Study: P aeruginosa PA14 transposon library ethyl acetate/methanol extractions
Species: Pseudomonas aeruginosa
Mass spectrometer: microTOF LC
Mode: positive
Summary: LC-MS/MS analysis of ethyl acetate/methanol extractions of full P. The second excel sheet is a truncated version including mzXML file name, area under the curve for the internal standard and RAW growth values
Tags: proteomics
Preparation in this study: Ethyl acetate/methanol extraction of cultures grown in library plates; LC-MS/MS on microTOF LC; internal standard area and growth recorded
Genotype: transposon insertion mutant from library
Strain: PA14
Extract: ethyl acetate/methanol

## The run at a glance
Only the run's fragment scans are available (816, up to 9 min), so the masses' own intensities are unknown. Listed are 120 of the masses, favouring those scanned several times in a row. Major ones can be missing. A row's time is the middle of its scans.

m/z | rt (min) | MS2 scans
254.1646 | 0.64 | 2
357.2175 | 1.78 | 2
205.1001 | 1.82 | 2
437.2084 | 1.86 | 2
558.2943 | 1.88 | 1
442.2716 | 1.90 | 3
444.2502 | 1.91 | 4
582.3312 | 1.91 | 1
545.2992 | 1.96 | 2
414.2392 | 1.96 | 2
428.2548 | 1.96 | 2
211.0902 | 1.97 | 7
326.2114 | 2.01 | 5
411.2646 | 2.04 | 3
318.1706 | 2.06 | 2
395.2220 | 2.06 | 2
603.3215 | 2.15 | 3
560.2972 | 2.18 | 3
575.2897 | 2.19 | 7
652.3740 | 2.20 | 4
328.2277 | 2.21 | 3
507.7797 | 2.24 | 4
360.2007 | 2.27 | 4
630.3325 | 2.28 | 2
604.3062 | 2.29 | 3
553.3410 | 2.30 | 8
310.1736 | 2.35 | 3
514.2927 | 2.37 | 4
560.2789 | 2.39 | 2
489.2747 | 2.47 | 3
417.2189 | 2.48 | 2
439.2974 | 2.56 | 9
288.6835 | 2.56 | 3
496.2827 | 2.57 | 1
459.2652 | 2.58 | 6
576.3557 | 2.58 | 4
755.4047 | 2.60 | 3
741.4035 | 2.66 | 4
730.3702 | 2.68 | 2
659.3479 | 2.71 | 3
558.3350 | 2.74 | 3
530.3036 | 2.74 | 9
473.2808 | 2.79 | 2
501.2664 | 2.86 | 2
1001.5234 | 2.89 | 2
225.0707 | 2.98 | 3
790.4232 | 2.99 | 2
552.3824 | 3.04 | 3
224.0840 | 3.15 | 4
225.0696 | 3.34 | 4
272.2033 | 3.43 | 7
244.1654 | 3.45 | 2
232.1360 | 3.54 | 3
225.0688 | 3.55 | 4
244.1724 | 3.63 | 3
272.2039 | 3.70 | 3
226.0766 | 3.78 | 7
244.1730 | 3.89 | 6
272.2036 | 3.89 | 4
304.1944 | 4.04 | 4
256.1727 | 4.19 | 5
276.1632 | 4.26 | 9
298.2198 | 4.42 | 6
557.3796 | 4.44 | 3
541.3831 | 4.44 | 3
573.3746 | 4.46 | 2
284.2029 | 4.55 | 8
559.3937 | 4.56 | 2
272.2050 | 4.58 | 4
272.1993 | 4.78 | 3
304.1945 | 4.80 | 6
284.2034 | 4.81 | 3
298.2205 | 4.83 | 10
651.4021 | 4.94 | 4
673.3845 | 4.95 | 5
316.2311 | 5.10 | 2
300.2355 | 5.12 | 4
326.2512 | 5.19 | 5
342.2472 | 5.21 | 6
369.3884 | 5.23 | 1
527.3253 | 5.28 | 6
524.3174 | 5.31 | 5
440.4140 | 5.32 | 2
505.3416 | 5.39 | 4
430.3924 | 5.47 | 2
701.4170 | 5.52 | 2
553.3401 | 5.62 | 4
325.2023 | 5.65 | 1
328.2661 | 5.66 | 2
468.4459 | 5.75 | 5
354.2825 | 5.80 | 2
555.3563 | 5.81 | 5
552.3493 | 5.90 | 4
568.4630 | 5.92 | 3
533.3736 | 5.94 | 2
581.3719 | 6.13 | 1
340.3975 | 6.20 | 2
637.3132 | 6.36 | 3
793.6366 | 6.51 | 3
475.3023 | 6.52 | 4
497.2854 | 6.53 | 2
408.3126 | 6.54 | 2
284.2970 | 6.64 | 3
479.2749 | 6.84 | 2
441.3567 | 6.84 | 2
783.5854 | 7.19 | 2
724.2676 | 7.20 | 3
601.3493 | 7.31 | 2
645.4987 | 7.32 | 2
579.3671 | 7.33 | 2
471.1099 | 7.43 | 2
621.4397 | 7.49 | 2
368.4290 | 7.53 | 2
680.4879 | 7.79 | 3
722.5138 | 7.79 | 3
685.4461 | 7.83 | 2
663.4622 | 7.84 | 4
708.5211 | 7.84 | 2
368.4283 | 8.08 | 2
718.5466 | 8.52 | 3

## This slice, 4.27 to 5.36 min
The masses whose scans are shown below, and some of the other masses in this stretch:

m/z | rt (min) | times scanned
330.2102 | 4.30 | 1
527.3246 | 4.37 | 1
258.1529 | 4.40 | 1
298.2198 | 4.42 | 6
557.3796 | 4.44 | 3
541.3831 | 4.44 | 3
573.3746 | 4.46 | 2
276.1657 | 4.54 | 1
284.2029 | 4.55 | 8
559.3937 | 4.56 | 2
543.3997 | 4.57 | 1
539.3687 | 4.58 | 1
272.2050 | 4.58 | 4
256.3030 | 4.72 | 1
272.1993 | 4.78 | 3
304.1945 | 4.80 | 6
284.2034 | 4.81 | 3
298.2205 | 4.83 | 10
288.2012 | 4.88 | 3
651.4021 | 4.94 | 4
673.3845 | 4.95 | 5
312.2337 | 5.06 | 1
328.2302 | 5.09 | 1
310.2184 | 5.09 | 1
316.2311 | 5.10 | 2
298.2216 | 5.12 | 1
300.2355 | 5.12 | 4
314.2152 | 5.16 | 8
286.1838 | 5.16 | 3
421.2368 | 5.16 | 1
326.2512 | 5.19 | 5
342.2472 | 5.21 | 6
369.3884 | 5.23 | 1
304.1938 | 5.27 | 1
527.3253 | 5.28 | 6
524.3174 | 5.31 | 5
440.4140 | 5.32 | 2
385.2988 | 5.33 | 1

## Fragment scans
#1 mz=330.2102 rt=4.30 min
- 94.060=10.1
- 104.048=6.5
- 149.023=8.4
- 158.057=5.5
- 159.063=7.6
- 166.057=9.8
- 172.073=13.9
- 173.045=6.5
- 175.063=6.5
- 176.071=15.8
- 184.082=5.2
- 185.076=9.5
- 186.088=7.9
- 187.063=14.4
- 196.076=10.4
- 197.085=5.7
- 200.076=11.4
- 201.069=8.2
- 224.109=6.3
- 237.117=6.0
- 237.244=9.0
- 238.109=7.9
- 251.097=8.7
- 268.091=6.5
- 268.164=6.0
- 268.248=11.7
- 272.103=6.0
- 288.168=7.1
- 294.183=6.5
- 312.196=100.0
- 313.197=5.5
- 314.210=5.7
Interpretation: Tentative composition C20H28NO3+. A better scan would help confirm this.
Ranked candidates for C20H27NO3 [M+H]+: Hetisine, C=C1CC23CC4C5C6(C)CC(O)CC57C(C2C(O)C1C(O)C37)N4C6, p=0.10; CCC(C)(C)C1CCC(=O)C(C2(O)C(=O)N(C)c3ccccc32)C1, p=0.04; something else, p=0.86
Peak formulas, by exact mass: 149.023 = C8H5O3+ loss of C12H23N; 176.071 = C10H10NO2+ loss of C10H18O; 294.183 = C20H24NO+ loss of 2 H2O; 312.196 = C20H26NO2+ loss of H2O

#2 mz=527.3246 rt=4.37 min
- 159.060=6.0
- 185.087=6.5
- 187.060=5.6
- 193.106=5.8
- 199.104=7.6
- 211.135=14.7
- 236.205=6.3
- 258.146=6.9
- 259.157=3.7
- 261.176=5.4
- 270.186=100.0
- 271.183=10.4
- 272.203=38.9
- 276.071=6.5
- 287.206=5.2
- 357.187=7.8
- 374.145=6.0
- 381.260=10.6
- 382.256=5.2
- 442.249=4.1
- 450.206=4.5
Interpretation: Tentative composition C26H48NaO9+. Some main peaks are unassigned, so the spectrum may be mixed.

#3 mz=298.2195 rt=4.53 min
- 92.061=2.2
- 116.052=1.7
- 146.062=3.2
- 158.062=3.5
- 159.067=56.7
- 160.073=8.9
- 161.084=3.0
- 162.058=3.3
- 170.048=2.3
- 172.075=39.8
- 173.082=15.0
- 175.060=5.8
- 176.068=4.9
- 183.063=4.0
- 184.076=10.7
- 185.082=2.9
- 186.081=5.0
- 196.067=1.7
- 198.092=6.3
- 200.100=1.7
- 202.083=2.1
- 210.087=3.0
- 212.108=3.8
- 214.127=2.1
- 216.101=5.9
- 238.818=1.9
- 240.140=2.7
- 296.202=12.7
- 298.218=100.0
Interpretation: Tentatively CCCCCCCCC=CCc1cc(=O)c2ccccc2[nH]1 or a related isomer (C20H27NO, [M+H]+). Likely class: Quinolines and derivatives.
Ranked candidates for C20H27NO [M+H]+: CCCCCCCCC=CCc1cc(=O)c2ccccc2[nH]1, p=0.49; 2-[(E)-dec-1-enyl]-1-methylquinolin-4-one, CCCCCCCCC=Cc1cc(=O)c2ccccc2n1C, p=0.06; 2-octyl-1-prop-1-enylquinolin-4-one, CC=Cn1c(CCCCCCCC)cc(=O)c2ccccc21, p=0.04; something else, p=0.41
Peak formulas, by exact mass: 158.062 = C10H8NO+ loss of C10H20; 172.075 = C11H10NO+ loss of C9H18; 184.076 = C12H10NO+ loss of C8H18; 198.092 = C13H12NO+ loss of C7H16; 212.108 = C14H14NO+ loss of C6H14; 240.140 = C16H18NO+ loss of C4H10; 298.218 = C20H28NO+ precursor

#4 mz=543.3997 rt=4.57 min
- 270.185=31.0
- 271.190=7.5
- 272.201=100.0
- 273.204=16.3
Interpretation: Tentative composition C36H51N2O2+.
Peak formulas, by exact mass: 270.185 = C18H24NO+; 272.201 = C18H26NO+

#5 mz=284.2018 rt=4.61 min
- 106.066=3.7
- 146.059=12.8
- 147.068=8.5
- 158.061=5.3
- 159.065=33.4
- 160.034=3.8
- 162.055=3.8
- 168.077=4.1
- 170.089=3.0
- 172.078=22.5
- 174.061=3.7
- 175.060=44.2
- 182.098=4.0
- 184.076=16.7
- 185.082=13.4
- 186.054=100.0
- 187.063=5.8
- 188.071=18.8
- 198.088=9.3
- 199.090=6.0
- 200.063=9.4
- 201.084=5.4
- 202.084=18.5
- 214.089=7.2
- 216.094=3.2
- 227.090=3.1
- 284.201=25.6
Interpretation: Reads as calcium adduct ion (CaC13H30N3O+).

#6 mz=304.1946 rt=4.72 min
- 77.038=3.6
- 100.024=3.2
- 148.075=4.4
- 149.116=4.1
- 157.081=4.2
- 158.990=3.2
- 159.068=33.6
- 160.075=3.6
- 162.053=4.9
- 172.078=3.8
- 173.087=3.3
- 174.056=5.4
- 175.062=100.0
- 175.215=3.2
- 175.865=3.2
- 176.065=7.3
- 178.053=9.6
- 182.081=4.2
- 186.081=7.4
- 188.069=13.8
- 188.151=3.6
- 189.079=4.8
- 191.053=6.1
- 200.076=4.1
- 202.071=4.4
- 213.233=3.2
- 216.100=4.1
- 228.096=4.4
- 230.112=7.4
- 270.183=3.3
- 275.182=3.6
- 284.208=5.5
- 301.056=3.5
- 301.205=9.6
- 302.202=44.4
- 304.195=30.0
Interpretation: Tentative composition C18H26NO3+. A better scan would help confirm this.
Peak formulas, by exact mass: 148.075 = C9H10NO+ loss of C9H16O2; 149.116 = C7H17O3+ loss of C11H9N; 162.053 = C9H8NO2+ loss of C9H18O; 174.056 = C10H8NO2+ loss of C8H18O; 182.081 = C9H12NO3+ loss of C9H14; 188.069 = C11H10NO2+ loss of C7H16O; 216.100 = C13H14NO2+ loss of C5H12O

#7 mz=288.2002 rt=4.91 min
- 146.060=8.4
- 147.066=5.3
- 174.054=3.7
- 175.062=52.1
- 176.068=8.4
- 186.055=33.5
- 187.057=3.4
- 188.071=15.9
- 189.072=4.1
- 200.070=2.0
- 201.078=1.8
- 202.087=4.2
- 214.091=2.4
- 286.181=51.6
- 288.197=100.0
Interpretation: Reads as calcium adduct ion (CaC17H30N+).

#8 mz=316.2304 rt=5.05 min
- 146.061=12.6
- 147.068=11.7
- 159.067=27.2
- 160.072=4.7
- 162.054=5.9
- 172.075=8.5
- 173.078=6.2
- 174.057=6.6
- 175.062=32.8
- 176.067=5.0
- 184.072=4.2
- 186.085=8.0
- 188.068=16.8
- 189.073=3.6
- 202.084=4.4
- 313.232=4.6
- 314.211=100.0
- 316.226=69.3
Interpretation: Likely formula C20H29NO2 ([M+H]+, ion C20H30NO2+).

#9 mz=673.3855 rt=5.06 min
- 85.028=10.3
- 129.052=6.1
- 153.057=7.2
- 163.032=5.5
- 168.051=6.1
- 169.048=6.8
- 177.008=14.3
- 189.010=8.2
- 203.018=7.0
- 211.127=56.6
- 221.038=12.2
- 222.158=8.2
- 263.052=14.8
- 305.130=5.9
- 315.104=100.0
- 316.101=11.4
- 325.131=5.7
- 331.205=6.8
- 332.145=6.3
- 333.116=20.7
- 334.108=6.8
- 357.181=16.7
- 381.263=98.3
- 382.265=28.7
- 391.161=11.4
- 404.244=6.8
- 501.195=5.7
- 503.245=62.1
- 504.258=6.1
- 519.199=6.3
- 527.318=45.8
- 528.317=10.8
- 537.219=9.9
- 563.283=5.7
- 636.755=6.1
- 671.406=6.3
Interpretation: Tentatively Rha-Rha-C10-C10, CCCCCCCC(CC(=O)O)OC(=O)CC(CCCCCCC)OC1OC(C)C(O)C(O)C1OC1OC(C)C(O)C(O)C1O or a related isomer (C32H58O13, [M+Na]+). Likely class: Fatty Acyls.
Peak formulas, by exact mass: 85.028 = C4H5O2+; 129.052 = C4H10NaO3+; 325.131 = C16H21O7+; 501.195 = C21H34NaO12+ loss of C11H24O; 519.199 = C21H36NaO13+ loss of C11H22; 527.318 = C26H48NaO9+ loss of C6H10O4

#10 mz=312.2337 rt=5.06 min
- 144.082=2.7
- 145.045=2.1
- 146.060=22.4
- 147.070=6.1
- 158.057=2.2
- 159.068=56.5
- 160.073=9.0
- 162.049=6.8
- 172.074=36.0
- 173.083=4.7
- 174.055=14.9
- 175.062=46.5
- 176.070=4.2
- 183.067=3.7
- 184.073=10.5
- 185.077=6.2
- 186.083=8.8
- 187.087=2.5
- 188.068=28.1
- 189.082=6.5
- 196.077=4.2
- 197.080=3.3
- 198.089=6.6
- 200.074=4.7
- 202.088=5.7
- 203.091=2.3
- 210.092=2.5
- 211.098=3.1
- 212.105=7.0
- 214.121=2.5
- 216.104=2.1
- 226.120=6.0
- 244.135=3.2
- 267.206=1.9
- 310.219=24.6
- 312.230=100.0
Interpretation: Tentative composition C21H30NO+. A better scan would help confirm this.

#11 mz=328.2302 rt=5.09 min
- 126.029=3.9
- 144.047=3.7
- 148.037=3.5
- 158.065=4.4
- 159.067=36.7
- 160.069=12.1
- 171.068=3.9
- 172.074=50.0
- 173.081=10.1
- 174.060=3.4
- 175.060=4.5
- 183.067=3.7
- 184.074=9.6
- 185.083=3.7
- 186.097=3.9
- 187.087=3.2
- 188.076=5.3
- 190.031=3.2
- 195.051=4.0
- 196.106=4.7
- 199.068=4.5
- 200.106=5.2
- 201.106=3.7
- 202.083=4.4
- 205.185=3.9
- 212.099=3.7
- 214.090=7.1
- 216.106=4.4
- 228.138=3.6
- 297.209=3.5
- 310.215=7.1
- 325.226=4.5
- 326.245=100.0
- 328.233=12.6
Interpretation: Tentative composition C21H30NO2+. A better scan would help confirm this. Some main peaks are unassigned, so the spectrum may be mixed.

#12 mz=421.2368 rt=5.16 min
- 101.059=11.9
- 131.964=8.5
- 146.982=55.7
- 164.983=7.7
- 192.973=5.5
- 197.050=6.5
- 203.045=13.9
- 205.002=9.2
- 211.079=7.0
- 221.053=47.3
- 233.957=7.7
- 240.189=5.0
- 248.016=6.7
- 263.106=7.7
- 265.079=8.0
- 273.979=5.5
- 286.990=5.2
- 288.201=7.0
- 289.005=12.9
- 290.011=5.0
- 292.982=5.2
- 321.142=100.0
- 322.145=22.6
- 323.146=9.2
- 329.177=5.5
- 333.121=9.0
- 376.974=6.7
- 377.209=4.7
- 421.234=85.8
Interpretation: Tentatively Tri(butoxyethyl)phosphate, CCCCOCCOP(=O)(OCCOCCCC)OCCOCCCC (C18H39O7P, [M+Na]+). Likely class: Organic phosphoric acids and derivatives. A better scan would help confirm this.
Ranked candidates for C18H39O7P [M+Na]+: Tri(butoxyethyl)phosphate, CCCCOCCOP(=O)(OCCOCCCC)OCCOCCCC, p=0.69; something else, p=0.31
Peak formulas, by exact mass: 101.059 = C5H9O2+; 146.982 = C2H5NaO4P+; 265.079 = C8H19NaO6P+ loss of C10H20O; 321.142 = C12H27NaO6P+ loss of C6H12O; 421.234 = C18H39NaO7P+ precursor

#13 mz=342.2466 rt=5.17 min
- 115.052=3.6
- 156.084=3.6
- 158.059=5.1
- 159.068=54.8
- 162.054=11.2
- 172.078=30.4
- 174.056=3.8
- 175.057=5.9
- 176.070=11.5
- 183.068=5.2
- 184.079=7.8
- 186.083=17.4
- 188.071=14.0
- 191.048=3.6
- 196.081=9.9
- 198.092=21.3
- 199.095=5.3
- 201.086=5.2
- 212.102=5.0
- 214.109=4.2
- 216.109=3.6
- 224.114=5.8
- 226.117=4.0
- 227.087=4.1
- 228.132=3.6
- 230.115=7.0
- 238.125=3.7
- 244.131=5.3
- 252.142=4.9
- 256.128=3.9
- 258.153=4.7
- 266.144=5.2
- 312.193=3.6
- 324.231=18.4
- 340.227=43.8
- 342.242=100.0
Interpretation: Tentative composition C22H32NO2+. A better scan would help confirm this.
Peak formulas, by exact mass: 158.059 = C10H8NO+ loss of C12H24O; 162.054 = C9H8NO2+ loss of C13H24; 174.056 = C10H8NO2+ loss of C12H24; 176.070 = C10H10NO2+ loss of C12H22; 188.071 = C11H10NO2+ loss of C11H22; 198.092 = C13H12NO+ loss of C9H20O; 230.115 = C14H16NO2+ loss of C8H16; 244.131 = C15H18NO2+ loss of C7H14; 312.193 = C20H26NO2+ loss of C2H6; 324.231 = C22H30NO+ loss of H2O; 342.242 = C22H32NO2+ precursor

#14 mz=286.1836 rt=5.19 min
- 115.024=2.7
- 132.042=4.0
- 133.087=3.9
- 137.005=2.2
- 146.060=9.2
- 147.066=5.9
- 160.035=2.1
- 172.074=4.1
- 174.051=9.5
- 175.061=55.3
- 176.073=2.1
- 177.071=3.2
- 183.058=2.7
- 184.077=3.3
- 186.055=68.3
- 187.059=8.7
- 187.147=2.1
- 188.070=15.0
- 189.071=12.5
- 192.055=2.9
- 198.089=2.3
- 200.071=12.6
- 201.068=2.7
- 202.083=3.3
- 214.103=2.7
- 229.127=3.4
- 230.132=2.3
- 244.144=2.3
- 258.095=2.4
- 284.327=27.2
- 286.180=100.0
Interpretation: Likely formula C18H23NO2 ([M+H]+, ion C18H24NO2+). A better scan would help confirm this.
Ranked candidates for C18H23NO2 [M+H]+: 1-hydroxy-2-(non-1-en-1-yl)quinolin-4-one, CCCCCCCC=Cc1cc(=O)c2ccccc2n1O, p=0.27; CCCCCCCC=Cc1[nH]c2ccccc2c(=O)c1O (in silico), p=0.05; something else, p=0.68
Peak formulas, by exact mass: 146.060 = C9H8NO+ loss of C9H16O; 172.074 = C11H10NO+ loss of C7H14O; 184.077 = C12H10NO+ loss of C6H14O; 186.055 = C11H8NO2+ loss of C7H16; 188.070 = C11H10NO2+ loss of C7H14; 200.071 = C12H10NO2+ loss of C6H14; 286.180 = C18H24NO2+ precursor

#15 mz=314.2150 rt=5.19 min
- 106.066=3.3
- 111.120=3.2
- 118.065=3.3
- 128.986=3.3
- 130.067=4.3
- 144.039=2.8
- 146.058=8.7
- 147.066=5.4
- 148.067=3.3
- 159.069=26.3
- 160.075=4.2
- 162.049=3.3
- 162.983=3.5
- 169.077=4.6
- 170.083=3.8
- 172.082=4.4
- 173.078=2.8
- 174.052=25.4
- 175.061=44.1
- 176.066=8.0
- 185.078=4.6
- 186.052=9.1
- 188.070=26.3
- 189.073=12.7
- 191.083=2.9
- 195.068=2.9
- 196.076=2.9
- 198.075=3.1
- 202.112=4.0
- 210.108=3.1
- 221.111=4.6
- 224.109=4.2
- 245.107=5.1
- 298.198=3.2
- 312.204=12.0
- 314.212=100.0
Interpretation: Likely formula C20H27NO2 ([M+H]+, ion C20H28NO2+). Likely class: Quinolines and derivatives. A better scan would help confirm this.
Ranked candidates for C20H27NO2 [M+H]+: 1-hydroxy-2-[(Z)-undec-4-enyl]quinolin-4-one, CCCCCCC=CCCCc1cc(=O)c2ccccc2n1O, p=0.18; CCCCCCC=CCCCc1[nH]c2ccccc2c(=O)c1O (in silico), p=0.03; something else, p=0.79
Peak formulas, by exact mass: 106.066 = C7H8N+; 118.065 = C8H8N+ loss of C12H20O2; 146.058 = C9H8NO+ loss of C11H20O; 188.070 = C11H10NO2+ loss of C9H18; 314.212 = C20H28NO2+ precursor

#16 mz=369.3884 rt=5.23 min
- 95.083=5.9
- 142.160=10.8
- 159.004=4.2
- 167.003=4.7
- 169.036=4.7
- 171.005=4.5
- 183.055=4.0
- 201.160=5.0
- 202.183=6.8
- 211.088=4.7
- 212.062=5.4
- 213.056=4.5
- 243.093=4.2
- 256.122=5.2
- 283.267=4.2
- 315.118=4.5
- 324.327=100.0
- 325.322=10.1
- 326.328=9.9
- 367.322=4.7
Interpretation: [M+H]+ of C23H48N2O; probably Stearamidopropyl dimethylamine, CCCCCCCCCCCCCCCCCC(=O)NCCCN(C)C or a near isomer. A better scan would help confirm this.
Peak formulas, by exact mass: 142.160 = C9H20N+; 324.327 = C21H42NO+ loss of C2H7N; 325.322 = C20H41N2O+ loss of C3H8

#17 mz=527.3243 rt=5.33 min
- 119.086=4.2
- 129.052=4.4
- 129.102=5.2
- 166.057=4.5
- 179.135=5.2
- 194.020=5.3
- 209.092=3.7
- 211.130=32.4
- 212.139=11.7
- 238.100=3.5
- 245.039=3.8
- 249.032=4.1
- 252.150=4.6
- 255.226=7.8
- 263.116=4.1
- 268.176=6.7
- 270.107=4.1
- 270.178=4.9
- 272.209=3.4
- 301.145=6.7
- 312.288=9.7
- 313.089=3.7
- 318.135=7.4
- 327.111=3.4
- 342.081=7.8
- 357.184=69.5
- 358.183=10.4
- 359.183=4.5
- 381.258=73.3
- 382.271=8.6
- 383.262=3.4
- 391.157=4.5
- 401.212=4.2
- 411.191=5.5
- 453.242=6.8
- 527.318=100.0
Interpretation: Tentatively Rha-C10-C10, CCCCCCCC(CC(=O)O)OC(=O)CC(CCCCCCC)OC1OC(C)C(O)C(O)C1O or a related isomer (C26H48O9, [M+Na]+). A better scan would help confirm this.
Peak formulas, by exact mass: 119.086 = C9H11+; 129.052 = C4H10NaO3+; 313.089 = C12H18NaO8+; 381.258 = C20H38NaO5+ loss of C6H10O4; 453.242 = C22H38NaO8+ loss of C4H10O; 527.318 = C26H48NaO9+ precursor

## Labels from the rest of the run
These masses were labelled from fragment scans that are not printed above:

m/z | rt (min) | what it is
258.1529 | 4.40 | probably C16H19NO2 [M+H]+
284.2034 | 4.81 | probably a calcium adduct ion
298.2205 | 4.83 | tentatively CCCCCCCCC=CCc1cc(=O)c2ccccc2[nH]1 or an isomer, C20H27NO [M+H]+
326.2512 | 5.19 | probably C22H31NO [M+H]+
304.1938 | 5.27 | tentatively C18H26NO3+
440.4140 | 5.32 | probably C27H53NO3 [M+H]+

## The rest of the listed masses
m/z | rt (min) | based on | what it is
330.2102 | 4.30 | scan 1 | tentatively C20H28NO3+
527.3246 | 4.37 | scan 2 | tentatively C26H48NaO9+ (the spectrum may be mixed)
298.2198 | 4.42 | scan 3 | tentatively CCCCCCCCC=CCc1cc(=O)c2ccccc2[nH]1 or an isomer, C20H27NO [M+H]+
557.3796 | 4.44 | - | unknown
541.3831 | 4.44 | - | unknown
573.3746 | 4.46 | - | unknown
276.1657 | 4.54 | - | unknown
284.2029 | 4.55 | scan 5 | probably a calcium adduct ion
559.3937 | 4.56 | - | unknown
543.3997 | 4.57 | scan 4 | tentatively C36H51N2O2+
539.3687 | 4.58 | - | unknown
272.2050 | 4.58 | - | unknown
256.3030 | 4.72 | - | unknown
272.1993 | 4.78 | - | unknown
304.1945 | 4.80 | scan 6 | tentatively C18H26NO3+
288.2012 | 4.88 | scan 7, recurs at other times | probably a calcium adduct ion (perhaps background, or a peak's tail)
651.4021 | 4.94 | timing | probably [M+H]+ of the molecule that gives 673.3845 (tentatively Rha-Rha-C10-C10 or an isomer)
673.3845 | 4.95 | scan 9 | tentatively Rha-Rha-C10-C10 or an isomer, C32H58O13 [M+Na]+
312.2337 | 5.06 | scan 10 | tentatively C21H30NO+
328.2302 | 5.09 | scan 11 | tentatively C21H30NO2+ (the spectrum may be mixed)
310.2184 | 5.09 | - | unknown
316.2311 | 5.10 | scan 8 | probably C20H29NO2 [M+H]+
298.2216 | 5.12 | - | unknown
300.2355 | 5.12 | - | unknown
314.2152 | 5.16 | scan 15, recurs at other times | probably C20H27NO2 [M+H]+ (perhaps background, or a peak's tail)
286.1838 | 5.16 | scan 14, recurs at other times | probably C18H23NO2 [M+H]+ (perhaps background, or a peak's tail)
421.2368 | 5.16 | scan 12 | tentatively Tri(butoxyethyl)phosphate, C18H39O7P [M+Na]+, usually a lab contaminant
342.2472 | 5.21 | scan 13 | tentatively C22H32NO2+
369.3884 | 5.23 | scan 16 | likely Stearamidopropyl dimethylamine or an isomer, C23H48N2O [M+H]+, usually a lab contaminant
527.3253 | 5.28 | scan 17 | tentatively Rha-C10-C10 or an isomer, C26H48O9 [M+Na]+
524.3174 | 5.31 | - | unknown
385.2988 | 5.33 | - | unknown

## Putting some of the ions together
- At 4.95 min, 2 masses probably come from one molecule, tentatively Rha-Rha-C10-C10 or an isomer (C32H58O13): 673.3845 [M+Na]+ and 651.4021 [M+H]+.